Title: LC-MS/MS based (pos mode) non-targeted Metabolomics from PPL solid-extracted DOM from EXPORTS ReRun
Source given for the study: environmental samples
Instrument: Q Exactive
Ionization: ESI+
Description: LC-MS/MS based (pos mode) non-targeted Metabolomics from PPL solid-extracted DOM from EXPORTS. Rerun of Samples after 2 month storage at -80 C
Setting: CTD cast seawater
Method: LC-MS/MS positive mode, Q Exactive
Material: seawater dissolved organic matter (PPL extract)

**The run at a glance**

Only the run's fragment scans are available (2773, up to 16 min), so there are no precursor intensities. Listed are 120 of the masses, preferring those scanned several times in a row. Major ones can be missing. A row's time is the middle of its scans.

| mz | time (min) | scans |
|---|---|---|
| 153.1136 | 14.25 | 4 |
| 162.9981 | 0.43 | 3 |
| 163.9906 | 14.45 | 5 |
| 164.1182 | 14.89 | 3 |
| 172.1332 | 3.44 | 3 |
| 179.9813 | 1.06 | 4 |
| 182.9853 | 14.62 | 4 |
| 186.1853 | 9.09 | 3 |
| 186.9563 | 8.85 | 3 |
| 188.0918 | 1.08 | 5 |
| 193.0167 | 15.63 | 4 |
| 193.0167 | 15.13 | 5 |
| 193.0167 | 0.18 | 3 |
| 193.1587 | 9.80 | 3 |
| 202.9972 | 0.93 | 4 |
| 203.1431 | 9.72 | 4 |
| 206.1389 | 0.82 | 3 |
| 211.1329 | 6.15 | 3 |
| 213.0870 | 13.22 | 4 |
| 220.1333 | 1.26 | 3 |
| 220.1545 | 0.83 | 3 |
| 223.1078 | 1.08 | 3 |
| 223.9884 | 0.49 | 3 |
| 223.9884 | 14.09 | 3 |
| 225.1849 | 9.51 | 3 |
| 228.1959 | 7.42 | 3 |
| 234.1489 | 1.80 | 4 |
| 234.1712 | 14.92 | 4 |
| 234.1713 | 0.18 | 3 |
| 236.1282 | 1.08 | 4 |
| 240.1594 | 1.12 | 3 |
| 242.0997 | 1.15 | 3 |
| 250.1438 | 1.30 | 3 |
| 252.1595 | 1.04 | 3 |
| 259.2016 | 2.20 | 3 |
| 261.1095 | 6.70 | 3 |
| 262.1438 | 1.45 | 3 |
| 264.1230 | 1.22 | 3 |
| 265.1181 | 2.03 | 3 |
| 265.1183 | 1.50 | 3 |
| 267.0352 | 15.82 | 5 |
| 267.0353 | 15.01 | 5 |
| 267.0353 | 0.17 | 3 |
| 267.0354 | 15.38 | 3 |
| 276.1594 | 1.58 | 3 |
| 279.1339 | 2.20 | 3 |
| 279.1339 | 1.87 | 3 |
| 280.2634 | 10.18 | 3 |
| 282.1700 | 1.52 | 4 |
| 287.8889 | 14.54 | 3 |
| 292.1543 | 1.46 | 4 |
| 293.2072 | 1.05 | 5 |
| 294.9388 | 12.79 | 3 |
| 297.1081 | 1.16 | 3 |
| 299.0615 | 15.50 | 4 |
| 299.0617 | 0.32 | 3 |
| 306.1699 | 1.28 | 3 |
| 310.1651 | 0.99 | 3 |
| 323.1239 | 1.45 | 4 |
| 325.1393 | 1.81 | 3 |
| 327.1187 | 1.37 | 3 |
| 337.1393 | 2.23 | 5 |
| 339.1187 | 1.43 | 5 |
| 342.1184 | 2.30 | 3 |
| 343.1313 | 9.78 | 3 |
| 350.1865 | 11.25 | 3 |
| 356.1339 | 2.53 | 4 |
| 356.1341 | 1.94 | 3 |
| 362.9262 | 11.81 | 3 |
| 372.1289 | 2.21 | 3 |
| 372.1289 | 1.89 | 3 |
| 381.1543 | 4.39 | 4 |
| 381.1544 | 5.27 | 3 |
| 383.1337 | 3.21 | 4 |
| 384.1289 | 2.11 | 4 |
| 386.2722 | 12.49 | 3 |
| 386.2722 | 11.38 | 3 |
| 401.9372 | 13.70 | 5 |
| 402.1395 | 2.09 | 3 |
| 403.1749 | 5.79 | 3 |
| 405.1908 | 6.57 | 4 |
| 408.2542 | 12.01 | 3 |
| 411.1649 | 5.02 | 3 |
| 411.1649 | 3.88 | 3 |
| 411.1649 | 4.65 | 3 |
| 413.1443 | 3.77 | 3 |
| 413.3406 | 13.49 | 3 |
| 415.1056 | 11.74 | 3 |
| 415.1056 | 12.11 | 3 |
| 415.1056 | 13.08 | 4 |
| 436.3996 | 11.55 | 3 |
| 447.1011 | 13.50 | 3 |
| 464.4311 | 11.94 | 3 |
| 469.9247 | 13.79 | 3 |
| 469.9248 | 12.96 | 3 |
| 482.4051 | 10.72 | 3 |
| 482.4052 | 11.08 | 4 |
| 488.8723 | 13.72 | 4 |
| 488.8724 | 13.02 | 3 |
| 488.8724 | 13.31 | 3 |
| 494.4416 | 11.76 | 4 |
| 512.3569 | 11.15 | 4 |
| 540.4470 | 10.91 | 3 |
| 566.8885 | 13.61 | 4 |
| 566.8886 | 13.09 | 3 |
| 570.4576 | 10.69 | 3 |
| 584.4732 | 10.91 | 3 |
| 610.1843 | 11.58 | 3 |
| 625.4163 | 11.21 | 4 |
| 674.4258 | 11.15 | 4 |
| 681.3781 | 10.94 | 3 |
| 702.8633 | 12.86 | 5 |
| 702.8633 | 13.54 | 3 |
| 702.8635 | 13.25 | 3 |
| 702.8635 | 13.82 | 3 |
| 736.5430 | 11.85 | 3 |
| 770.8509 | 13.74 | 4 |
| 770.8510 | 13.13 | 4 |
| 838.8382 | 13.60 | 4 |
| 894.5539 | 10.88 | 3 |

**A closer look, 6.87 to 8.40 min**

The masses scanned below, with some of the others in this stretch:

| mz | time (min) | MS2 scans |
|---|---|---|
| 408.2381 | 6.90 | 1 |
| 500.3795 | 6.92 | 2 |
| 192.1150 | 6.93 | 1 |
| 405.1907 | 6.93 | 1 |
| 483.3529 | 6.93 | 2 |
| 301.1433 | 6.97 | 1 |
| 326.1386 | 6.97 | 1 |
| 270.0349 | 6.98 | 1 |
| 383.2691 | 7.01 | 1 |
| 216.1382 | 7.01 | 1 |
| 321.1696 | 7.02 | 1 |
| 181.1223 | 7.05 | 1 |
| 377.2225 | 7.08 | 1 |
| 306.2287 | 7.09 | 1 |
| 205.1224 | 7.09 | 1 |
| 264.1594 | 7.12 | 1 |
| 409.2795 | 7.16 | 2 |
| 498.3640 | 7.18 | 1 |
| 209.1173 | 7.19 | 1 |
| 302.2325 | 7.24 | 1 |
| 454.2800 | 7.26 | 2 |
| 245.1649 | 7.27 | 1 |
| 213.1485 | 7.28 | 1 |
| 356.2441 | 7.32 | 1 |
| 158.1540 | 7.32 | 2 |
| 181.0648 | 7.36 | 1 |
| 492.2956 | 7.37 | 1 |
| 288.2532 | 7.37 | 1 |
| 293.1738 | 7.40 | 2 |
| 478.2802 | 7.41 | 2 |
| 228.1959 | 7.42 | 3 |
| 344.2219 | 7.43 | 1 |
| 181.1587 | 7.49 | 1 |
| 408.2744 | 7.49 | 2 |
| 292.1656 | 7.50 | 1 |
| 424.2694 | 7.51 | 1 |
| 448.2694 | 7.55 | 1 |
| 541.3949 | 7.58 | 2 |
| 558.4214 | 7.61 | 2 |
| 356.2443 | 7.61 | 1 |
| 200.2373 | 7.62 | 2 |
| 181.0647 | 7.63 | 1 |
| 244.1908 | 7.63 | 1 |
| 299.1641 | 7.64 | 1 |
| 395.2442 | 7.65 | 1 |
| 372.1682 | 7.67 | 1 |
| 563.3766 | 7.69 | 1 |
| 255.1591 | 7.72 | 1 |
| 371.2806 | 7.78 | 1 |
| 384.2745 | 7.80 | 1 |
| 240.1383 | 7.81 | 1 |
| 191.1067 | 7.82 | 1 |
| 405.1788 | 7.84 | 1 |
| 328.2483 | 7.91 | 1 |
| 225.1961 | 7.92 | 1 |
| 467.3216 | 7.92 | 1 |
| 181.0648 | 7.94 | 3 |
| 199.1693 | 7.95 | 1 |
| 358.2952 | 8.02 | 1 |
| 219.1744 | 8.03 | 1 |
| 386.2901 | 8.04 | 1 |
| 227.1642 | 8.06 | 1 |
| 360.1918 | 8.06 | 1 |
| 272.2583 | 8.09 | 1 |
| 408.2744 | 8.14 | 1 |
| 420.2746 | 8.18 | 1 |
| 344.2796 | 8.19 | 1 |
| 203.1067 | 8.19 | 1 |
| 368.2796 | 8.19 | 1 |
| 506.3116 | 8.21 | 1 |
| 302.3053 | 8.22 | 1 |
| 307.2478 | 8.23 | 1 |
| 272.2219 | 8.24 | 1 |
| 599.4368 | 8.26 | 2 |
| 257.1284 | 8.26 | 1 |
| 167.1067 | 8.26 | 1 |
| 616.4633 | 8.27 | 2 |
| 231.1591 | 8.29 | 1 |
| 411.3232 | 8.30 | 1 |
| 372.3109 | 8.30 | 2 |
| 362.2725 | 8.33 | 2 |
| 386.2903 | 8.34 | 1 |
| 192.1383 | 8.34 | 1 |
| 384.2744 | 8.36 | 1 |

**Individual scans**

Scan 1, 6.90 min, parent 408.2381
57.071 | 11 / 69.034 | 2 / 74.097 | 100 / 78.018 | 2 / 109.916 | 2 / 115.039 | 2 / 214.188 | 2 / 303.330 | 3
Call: Tentative composition C22H34NO6+.
Assigned peaks: m/z 57.071 C4H9+; m/z 74.097 C4H12N+

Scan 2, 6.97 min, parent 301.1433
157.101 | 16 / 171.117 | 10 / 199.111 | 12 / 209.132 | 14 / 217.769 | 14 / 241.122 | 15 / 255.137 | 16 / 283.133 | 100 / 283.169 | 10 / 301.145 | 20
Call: Ion formula C18H21O4+; adduct and structure open.
Assigned peaks: m/z 157.101 C12H13+; m/z 171.117 C13H15+; m/z 241.122 C16H17O2+ loss of C2H4O2; m/z 283.133 C18H19O3+ loss of H2O; m/z 301.145 C18H21O4+ precursor

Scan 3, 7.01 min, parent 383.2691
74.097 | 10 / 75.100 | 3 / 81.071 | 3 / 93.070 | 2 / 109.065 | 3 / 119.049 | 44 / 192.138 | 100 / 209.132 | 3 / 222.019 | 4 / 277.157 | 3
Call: Ion formula C24H35N2O2+; adduct and structure open.
Assigned peaks: m/z 74.097 C4H12N+; m/z 119.049 C8H7O+; m/z 192.138 C12H18NO+

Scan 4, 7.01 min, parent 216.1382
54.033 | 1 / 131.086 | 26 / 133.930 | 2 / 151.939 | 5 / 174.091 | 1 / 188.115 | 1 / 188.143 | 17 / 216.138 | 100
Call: Ion formula C14H18NO+; adduct and structure open.
Assigned peaks: m/z 54.033 C3H4N+; m/z 131.086 C10H11+ loss of C4H7NO; m/z 174.091 C11H12NO+ loss of C3H6; m/z 188.143 C13H18N+ loss of CO; m/z 216.138 C14H18NO+ precursor

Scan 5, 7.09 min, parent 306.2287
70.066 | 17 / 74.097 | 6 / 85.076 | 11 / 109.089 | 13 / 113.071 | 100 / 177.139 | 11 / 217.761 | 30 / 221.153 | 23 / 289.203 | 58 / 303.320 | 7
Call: Tentative composition C16H28N5O+.
Assigned peaks: m/z 70.066 C4H8N+; m/z 74.097 C4H12N+; m/z 85.076 C4H9N2+; m/z 113.071 C5H9N2O+; m/z 177.139 C11H17N2+; m/z 221.153 C12H19N3O+•; m/z 289.203 C16H25N4O+ loss of NH3

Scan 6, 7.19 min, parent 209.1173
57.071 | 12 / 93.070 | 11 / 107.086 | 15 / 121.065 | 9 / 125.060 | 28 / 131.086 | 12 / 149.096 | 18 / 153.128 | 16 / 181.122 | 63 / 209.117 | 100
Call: Ion formula C12H17O3+; adduct and structure open.
Assigned peaks: m/z 57.071 C4H9+; m/z 93.070 C7H9+; m/z 107.086 C8H11+; m/z 121.065 C8H9O+ loss of C4H8O2; m/z 125.060 C7H9O2+ loss of C5H8O; m/z 131.086 C10H11+ loss of C2H6O3; m/z 149.096 C10H13O+ loss of C2H4O2; m/z 153.128 C10H17O+ loss of C2O2; m/z 181.122 C11H17O2+ loss of CO; m/z 209.117 C12H17O3+ precursor

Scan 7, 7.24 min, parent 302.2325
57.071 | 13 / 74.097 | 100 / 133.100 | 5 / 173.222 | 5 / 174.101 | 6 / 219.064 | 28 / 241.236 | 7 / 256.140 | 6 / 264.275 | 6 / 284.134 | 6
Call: Small ions: 74.097 C4H12N+. Tentative formulas, best first: C16H32NO4+, score 0.19. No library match.

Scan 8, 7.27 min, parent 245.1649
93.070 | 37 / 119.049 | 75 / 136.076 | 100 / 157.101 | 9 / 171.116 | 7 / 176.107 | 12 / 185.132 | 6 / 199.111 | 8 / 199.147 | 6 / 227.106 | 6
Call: Ion formula C15H21N2O+; adduct and structure open.
Assigned peaks: m/z 93.070 C7H9+; m/z 119.049 C8H7O+; m/z 136.076 C8H10NO+; m/z 157.101 C12H13+ loss of C3H8N2O; m/z 171.116 C13H15+ loss of C2H6N2O; m/z 176.107 C11H14NO+ loss of C4H7N

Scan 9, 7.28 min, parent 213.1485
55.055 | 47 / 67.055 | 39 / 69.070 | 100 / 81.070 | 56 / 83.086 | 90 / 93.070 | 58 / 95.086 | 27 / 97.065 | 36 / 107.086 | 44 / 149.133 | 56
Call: Level 2: Dodecanedioic acid | C12H22O4 | [M+H-H2O]+ | O=C(O)CCCCCCCCCCC(=O)O Shorthand FA 12:1;O2. Chain, branch and double-bond positions are not determined. Class: Lipids and lipid-like molecules / Fatty Acyls.
Assigned peaks: m/z 55.055 C4H7+; m/z 67.055 C5H7+; m/z 69.070 C5H9+; m/z 81.070 C6H9+; m/z 83.086 C6H11+; m/z 93.070 C7H9+; m/z 95.086 C7H11+; m/z 97.065 C6H9O+; m/z 107.086 C8H11+; m/z 149.133 C11H17+ loss of CH2O2 + H2O

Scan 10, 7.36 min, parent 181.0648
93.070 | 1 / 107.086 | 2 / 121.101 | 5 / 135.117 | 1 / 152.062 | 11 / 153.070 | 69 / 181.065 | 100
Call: Ion formula C13H9O+; adduct and structure open.
Assigned peaks: m/z 152.062 C12H8+•; m/z 153.070 C12H9+ loss of CO; m/z 181.065 C13H9O+ precursor

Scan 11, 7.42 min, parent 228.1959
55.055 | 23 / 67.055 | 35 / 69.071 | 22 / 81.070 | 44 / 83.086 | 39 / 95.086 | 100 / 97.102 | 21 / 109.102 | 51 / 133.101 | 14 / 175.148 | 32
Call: Ion formula C13H26NO2+; adduct and structure open. Class: Fatty Acyls.
Assigned peaks: m/z 55.055 C4H7+; m/z 67.055 C5H7+; m/z 69.071 C5H9+; m/z 81.070 C6H9+; m/z 83.086 C6H11+; m/z 95.086 C7H11+; m/z 97.102 C7H13+; m/z 109.102 C8H13+; m/z 133.101 C10H13+; m/z 175.148 C13H19+ loss of 2 H2O + NH3

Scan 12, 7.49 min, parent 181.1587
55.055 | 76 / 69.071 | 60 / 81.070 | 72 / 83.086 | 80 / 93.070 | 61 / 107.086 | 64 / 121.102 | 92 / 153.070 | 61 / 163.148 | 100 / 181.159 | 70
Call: Ion formula C12H21O+; adduct and structure open.
Assigned peaks: m/z 55.055 C4H7+; m/z 69.071 C5H9+; m/z 81.070 C6H9+; m/z 83.086 C6H11+ loss of C6H10O; m/z 93.070 C7H9+ loss of C5H12O; m/z 107.086 C8H11+ loss of C4H10O; m/z 121.102 C9H13+ loss of C3H8O; m/z 163.148 C12H19+ loss of H2O; m/z 181.159 C12H21O+ precursor

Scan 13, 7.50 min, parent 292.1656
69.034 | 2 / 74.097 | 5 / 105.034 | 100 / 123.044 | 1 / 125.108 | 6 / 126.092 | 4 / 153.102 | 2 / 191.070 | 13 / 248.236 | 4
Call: Tentative composition C15H22N3O3+.
Assigned peaks: m/z 74.097 C4H12N+; m/z 105.034 C7H5O+; m/z 125.108 C7H13N2+; m/z 126.092 C7H12NO+; m/z 191.070 C11H11O3+

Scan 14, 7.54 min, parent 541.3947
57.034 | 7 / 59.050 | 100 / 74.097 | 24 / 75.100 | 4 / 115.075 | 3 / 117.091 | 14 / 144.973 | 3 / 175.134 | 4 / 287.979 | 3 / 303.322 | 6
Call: [M+H]+ of C27H56O10, probably PPG (9), CC(O)COC(C)COC(C)COC(C)COC(C)COC(C)COC(C)COC(C)COC(C)CO. Class: Organooxygen compounds.
Assigned peaks: m/z 57.034 C3H5O+; m/z 59.050 C3H7O+; m/z 117.091 C6H13O2+; m/z 175.134 C9H19O3+
Candidates for C27H56O10 [M+H]+, with the chance of each: PPG (9), CC(O)COC(C)COC(C)COC(C)COC(C)COC(C)COC(C)COC(C)COC(C)CO (71%); something else (29%)

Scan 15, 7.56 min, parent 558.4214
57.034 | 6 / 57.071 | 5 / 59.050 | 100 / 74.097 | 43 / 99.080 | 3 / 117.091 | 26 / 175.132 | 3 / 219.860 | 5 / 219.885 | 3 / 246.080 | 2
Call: Elutes with scan 14, and together they fit one molecule, C27H56O10, as [M+H]+ there and [M+NH4]+ here. The ion is then C27H60NO10+.
Assigned peaks: m/z 57.034 C3H5O+; m/z 57.071 C4H9+; m/z 59.050 C3H7O+; m/z 117.091 C6H13O2+

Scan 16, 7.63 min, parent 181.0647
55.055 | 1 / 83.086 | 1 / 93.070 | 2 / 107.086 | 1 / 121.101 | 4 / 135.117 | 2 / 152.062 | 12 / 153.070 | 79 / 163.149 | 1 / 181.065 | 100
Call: Ion formula C13H9O+; adduct and structure open.
Assigned peaks: m/z 152.062 C12H8+•; m/z 153.070 C12H9+ loss of CO; m/z 181.065 C13H9O+ precursor

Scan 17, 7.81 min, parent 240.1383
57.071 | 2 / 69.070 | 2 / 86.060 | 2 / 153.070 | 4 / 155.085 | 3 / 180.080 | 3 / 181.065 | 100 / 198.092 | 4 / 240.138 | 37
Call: Ion formula C16H18NO+; adduct and structure open.
Assigned peaks: m/z 153.070 C12H9+ loss of C4H9NO; m/z 181.065 C13H9O+ loss of C3H9N; m/z 198.092 C13H12NO+ loss of C3H6; m/z 240.138 C16H18NO+ precursor

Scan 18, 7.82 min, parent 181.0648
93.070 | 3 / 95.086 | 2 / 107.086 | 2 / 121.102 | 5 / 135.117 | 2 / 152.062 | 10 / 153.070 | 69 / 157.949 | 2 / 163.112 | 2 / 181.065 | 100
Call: Ion formula C13H9O+; adduct and structure open.
Assigned peaks: m/z 152.062 C12H8+•; m/z 153.070 C12H9+ loss of CO; m/z 181.065 C13H9O+ precursor

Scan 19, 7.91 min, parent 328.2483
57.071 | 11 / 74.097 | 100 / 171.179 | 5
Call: Ion formula C18H34NO4+; adduct and structure open.
Assigned peaks: m/z 57.071 C4H9+; m/z 74.097 C4H12N+

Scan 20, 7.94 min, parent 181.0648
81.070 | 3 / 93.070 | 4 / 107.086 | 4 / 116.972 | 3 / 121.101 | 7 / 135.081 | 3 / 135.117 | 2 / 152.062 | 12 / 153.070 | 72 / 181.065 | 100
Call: Ion formula C13H9O+; adduct and structure open.
Assigned peaks: m/z 152.062 C12H8+•; m/z 153.070 C12H9+ loss of CO; m/z 181.065 C13H9O+ precursor

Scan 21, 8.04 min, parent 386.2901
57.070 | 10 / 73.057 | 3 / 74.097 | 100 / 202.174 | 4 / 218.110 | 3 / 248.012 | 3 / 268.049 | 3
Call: Tentative composition C21H40NO5+.
Assigned peaks: m/z 57.070 C4H9+; m/z 74.097 C4H12N+

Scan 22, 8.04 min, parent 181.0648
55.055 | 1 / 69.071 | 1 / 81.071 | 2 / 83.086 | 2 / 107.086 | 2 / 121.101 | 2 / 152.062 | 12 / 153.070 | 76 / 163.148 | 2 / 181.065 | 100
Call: Ion formula C13H9O+; adduct and structure open.
Assigned peaks: m/z 152.062 C12H8+•; m/z 153.070 C12H9+ loss of CO; m/z 181.065 C13H9O+ precursor

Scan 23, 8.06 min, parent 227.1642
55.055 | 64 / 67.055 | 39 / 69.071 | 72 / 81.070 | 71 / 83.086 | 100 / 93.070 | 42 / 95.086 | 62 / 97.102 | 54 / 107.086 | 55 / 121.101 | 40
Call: Ion formula C13H23O3+; adduct and structure open.
Assigned peaks: m/z 55.055 C4H7+; m/z 67.055 C5H7+; m/z 69.071 C5H9+; m/z 81.070 C6H9+; m/z 83.086 C6H11+; m/z 93.070 C7H9+; m/z 95.086 C7H11+; m/z 97.102 C7H13+; m/z 107.086 C8H11+; m/z 121.101 C9H13+

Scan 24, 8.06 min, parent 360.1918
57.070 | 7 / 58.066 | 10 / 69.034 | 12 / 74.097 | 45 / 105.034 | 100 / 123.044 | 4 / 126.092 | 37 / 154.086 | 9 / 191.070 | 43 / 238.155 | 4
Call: Tentative composition C19H26N3O4+.
Assigned peaks: m/z 57.070 C4H9+; m/z 58.066 C3H8N+; m/z 69.034 C4H5O+; m/z 74.097 C4H12N+; m/z 105.034 C7H5O+; m/z 126.092 C7H12NO+; m/z 154.086 C8H12NO2+; m/z 191.070 C11H11O3+; m/z 238.155 C12H20N3O2+

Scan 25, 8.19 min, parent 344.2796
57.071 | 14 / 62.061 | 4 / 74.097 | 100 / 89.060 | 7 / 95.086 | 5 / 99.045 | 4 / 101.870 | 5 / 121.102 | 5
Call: Ion formula C19H38NO4+; adduct and structure open. This ion alone may not settle the call.
Assigned peaks: m/z 57.071 C4H9+; m/z 62.061 C2H8NO+; m/z 74.097 C4H12N+; m/z 95.086 C7H11+; m/z 99.045 C5H7O2+; m/z 121.102 C9H13+

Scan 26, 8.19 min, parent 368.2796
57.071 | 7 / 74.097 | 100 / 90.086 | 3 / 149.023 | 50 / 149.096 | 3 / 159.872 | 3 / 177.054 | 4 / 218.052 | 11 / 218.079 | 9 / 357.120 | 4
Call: Tentative composition C21H38NO4+.
Assigned peaks: m/z 57.071 C4H9+; m/z 74.097 C4H12N+; m/z 149.023 C8H5O3+

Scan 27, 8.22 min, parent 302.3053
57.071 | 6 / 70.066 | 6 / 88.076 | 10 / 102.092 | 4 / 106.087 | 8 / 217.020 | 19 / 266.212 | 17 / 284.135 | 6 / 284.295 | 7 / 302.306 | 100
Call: Ion formula C18H40NO2+; adduct and structure open.
Assigned peaks: m/z 57.071 C4H9+; m/z 70.066 C4H8N+; m/z 88.076 C4H10NO+; m/z 102.092 C5H12NO+; m/z 106.087 C4H12NO2+; m/z 284.295 C18H38NO+ loss of H2O; m/z 302.306 C18H40NO2+ precursor

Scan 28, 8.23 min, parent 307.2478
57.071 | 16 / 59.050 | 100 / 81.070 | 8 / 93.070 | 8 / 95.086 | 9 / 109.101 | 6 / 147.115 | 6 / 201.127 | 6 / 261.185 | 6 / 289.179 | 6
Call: C16H35O5+; most likely C16H34O5 as [M+H]+. No structure assigned. Class: Organooxygen compounds.
Assigned peaks: m/z 57.071 C4H9+; m/z 59.050 C3H7O+; m/z 81.070 C6H9+; m/z 93.070 C7H9+; m/z 95.086 C7H11+; m/z 109.101 C8H13+
Candidates for C16H34O5 [M+H]+, with the chance of each: 3-[3-[3-(3-butoxypropoxy)propoxy]propoxy]propan-1-ol, CCCCOCCCOCCCOCCCOCCCO (22%); CCCCOCC(C)OCC(C)OCC(C)OCC(C)O (14%); something else (64%)

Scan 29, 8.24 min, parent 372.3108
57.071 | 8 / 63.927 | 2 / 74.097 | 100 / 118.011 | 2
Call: Ion formula C21H42NO4+; adduct and structure open. Class: Fatty Acyls.
Assigned peaks: m/z 57.071 C4H9+; m/z 74.097 C4H12N+

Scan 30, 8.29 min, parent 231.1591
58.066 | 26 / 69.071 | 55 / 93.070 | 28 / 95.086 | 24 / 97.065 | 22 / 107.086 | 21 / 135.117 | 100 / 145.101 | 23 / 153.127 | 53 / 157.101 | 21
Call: [M+H]+ of C12H22O4; a weak lead is 11-methoxy-11-oxoundecanoic acid, COC(=O)CCCCCCCCCC(=O)O or something close to it.
Assigned peaks: m/z 69.071 C5H9+; m/z 93.070 C7H9+; m/z 95.086 C7H11+; m/z 97.065 C6H9O+; m/z 107.086 C8H11+; m/z 135.117 C10H15+; m/z 145.101 C11H13+; m/z 153.127 C10H17O+ loss of C2H6O3
Candidates for C12H22O4 [M+H]+, with the chance of each: 11-methoxy-11-oxoundecanoic acid, COC(=O)CCCCCCCCCC(=O)O (21%); Dodecanedioic acid, O=C(O)CCCCCCCCCCC(=O)O (13%); something else (66%)

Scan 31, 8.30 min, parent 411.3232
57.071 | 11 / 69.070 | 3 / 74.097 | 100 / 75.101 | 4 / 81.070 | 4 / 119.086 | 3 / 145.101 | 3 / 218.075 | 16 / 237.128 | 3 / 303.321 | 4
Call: Small ions: 74.097 C4H12N+, 57.071 C4H9+. No confident formula. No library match.

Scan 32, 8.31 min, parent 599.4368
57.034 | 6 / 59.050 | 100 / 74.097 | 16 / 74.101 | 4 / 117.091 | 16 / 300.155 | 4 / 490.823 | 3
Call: Likely PPG (10), CC(O)COC(C)COC(C)COC(C)COC(C)COC(C)COC(C)COC(C)COC(C)COC(C)CO or a close isomer (C30H62O11, [M+H]+). Class: Organooxygen compounds.
Assigned peaks: m/z 57.034 C3H5O+; m/z 59.050 C3H7O+; m/z 117.091 C6H13O2+
Candidates for C30H62O11 [M+H]+, with the chance of each: PPG (10), CC(O)COC(C)COC(C)COC(C)COC(C)COC(C)COC(C)COC(C)COC(C)COC(C)CO (45%); CC(O)COC(C)COC(C)COC(C)COC(C)COCC(C)OCC(C)OCC(C)OCC(C)OCC(C)O (11%); something else (44%)

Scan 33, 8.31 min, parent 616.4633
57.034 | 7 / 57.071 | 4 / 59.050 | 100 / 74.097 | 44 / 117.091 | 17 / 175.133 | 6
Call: Comes out with scan 32, and the two masses fit one molecule, C30H62O11, as [M+H]+ there and [M+NH4]+ here. That would make the ion C30H66NO11+.
Assigned peaks: m/z 57.034 C3H5O+; m/z 57.071 C4H9+; m/z 59.050 C3H7O+; m/z 117.091 C6H13O2+; m/z 175.133 C9H19O3+

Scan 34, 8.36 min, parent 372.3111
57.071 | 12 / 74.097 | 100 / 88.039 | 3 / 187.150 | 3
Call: Ion formula C21H42NO4+; adduct and structure open. Class: Fatty Acyls.
Assigned peaks: m/z 57.071 C4H9+; m/z 74.097 C4H12N+

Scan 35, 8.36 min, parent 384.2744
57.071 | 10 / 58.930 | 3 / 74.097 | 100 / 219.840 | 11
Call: Ion formula C21H38NO5+; adduct and structure open.
Assigned peaks: m/z 57.071 C4H9+; m/z 74.097 C4H12N+

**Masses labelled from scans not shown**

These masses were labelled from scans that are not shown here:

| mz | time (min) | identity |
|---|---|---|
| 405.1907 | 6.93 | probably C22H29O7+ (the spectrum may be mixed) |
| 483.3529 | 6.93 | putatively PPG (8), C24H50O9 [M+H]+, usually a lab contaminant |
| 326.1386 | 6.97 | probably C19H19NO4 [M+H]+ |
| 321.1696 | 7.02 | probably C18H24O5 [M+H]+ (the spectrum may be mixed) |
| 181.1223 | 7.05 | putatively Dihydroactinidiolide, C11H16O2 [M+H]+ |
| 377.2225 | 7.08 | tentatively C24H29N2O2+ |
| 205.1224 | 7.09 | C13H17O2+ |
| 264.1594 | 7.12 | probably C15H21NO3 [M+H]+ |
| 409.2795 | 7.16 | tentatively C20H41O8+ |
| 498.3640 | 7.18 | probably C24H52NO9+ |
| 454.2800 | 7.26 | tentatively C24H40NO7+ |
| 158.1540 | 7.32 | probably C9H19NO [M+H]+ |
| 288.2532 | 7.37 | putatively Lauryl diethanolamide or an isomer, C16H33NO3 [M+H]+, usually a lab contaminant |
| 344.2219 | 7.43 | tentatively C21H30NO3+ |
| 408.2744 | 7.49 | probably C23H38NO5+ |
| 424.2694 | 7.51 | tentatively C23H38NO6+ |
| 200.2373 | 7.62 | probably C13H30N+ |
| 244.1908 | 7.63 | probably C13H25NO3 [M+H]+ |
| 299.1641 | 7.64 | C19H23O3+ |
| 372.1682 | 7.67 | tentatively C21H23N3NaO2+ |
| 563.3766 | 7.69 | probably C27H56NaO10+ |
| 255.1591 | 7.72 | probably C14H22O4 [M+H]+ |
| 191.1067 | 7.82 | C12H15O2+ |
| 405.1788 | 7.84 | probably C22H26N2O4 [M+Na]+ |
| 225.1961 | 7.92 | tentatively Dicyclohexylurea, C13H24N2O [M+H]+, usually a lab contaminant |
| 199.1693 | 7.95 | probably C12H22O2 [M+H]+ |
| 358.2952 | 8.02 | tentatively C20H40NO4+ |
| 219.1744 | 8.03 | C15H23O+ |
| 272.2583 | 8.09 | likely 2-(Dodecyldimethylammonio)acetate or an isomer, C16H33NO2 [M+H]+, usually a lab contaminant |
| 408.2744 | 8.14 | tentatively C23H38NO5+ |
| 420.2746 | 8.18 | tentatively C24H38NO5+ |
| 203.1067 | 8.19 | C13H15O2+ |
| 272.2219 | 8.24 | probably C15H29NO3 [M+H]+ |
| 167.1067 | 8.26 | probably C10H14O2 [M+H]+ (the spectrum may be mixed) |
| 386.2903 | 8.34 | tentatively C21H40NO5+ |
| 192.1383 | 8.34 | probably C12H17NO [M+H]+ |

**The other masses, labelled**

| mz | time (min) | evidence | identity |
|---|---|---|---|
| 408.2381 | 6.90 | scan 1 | tentatively C22H34NO6+ |
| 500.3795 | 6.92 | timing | probably [M+NH4]+ of the molecule that gives 483.3529 (putatively PPG (8)), usually a lab contaminant |
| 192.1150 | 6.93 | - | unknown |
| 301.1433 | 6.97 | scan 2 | C18H21O4+ |
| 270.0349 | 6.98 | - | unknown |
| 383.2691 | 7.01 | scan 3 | C24H35N2O2+ |
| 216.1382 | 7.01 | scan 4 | C14H18NO+ |
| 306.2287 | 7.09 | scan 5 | tentatively C16H28N5O+ |
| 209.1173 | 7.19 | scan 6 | C12H17O3+ |
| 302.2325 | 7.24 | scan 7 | unknown |
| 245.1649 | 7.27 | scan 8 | C15H21N2O+ |
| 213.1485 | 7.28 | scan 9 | putatively Dodecanedioic acid or an isomer, C12H22O4 [M+H-H2O]+ |
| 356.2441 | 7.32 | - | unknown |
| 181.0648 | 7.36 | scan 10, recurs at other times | C13H9O+ (perhaps background, or a peak's tail) |
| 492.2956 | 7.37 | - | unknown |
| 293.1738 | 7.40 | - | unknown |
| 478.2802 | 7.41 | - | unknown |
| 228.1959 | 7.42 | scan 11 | C13H26NO2+ |
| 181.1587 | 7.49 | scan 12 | C12H21O+ |
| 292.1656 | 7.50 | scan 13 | tentatively C15H22N3O3+ |
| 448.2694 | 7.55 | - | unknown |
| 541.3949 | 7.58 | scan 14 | likely PPG (9), C27H56O10 [M+H]+, usually a lab contaminant |
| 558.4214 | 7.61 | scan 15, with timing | probably [M+NH4]+ of the molecule that gives 541.3949 (likely PPG (9)), usually a lab contaminant |
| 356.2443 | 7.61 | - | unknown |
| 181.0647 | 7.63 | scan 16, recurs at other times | C13H9O+ (perhaps background, or a peak's tail) |
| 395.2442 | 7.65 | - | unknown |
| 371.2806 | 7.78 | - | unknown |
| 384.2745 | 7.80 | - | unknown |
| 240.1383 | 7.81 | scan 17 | C16H18NO+ |
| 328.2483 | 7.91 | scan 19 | C18H34NO4+ |
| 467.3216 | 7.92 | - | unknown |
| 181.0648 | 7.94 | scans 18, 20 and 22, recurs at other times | C13H9O+ (perhaps background, or a peak's tail) |
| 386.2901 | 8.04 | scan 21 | tentatively C21H40NO5+ |
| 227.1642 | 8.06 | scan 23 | C13H23O3+ |
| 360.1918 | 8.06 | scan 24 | tentatively C19H26N3O4+ |
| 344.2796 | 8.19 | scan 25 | probably C19H38NO4+ |
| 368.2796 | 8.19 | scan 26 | tentatively C21H38NO4+ |
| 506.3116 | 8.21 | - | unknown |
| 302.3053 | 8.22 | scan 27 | C18H40NO2+ |
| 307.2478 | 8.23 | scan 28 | probably C16H34O5 [M+H]+ |
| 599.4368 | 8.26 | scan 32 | likely PPG (10) or an isomer, C30H62O11 [M+H]+, usually a lab contaminant |
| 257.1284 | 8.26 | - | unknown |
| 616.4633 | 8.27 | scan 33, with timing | probably [M+NH4]+ of the molecule that gives 599.4368 (likely PPG (10) or an isomer), usually a lab contaminant |
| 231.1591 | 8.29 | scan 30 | tentatively 11-methoxy-11-oxoundecanoic acid or an isomer, C12H22O4 [M+H]+ |
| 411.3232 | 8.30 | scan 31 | unknown |
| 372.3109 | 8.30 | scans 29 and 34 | C21H42NO4+ |
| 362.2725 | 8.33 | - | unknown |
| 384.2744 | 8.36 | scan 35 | C21H38NO5+ |

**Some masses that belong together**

- At 6.93 min, 2 masses probably come from one molecule, putatively PPG (8) (C24H50O9), usually a lab contaminant: 483.3529 [M+H]+ and 500.3795 [M+NH4]+.
- At 7.58 min, 2 masses probably come from one molecule, likely PPG (9) (C27H56O10), usually a lab contaminant: 541.3949 [M+H]+ and 558.4214 [M+NH4]+.
- At 8.26 min, 2 masses probably come from one molecule, likely PPG (10) or an isomer (C30H62O11), usually a lab contaminant: 599.4368 [M+H]+ and 616.4633 [M+NH4]+.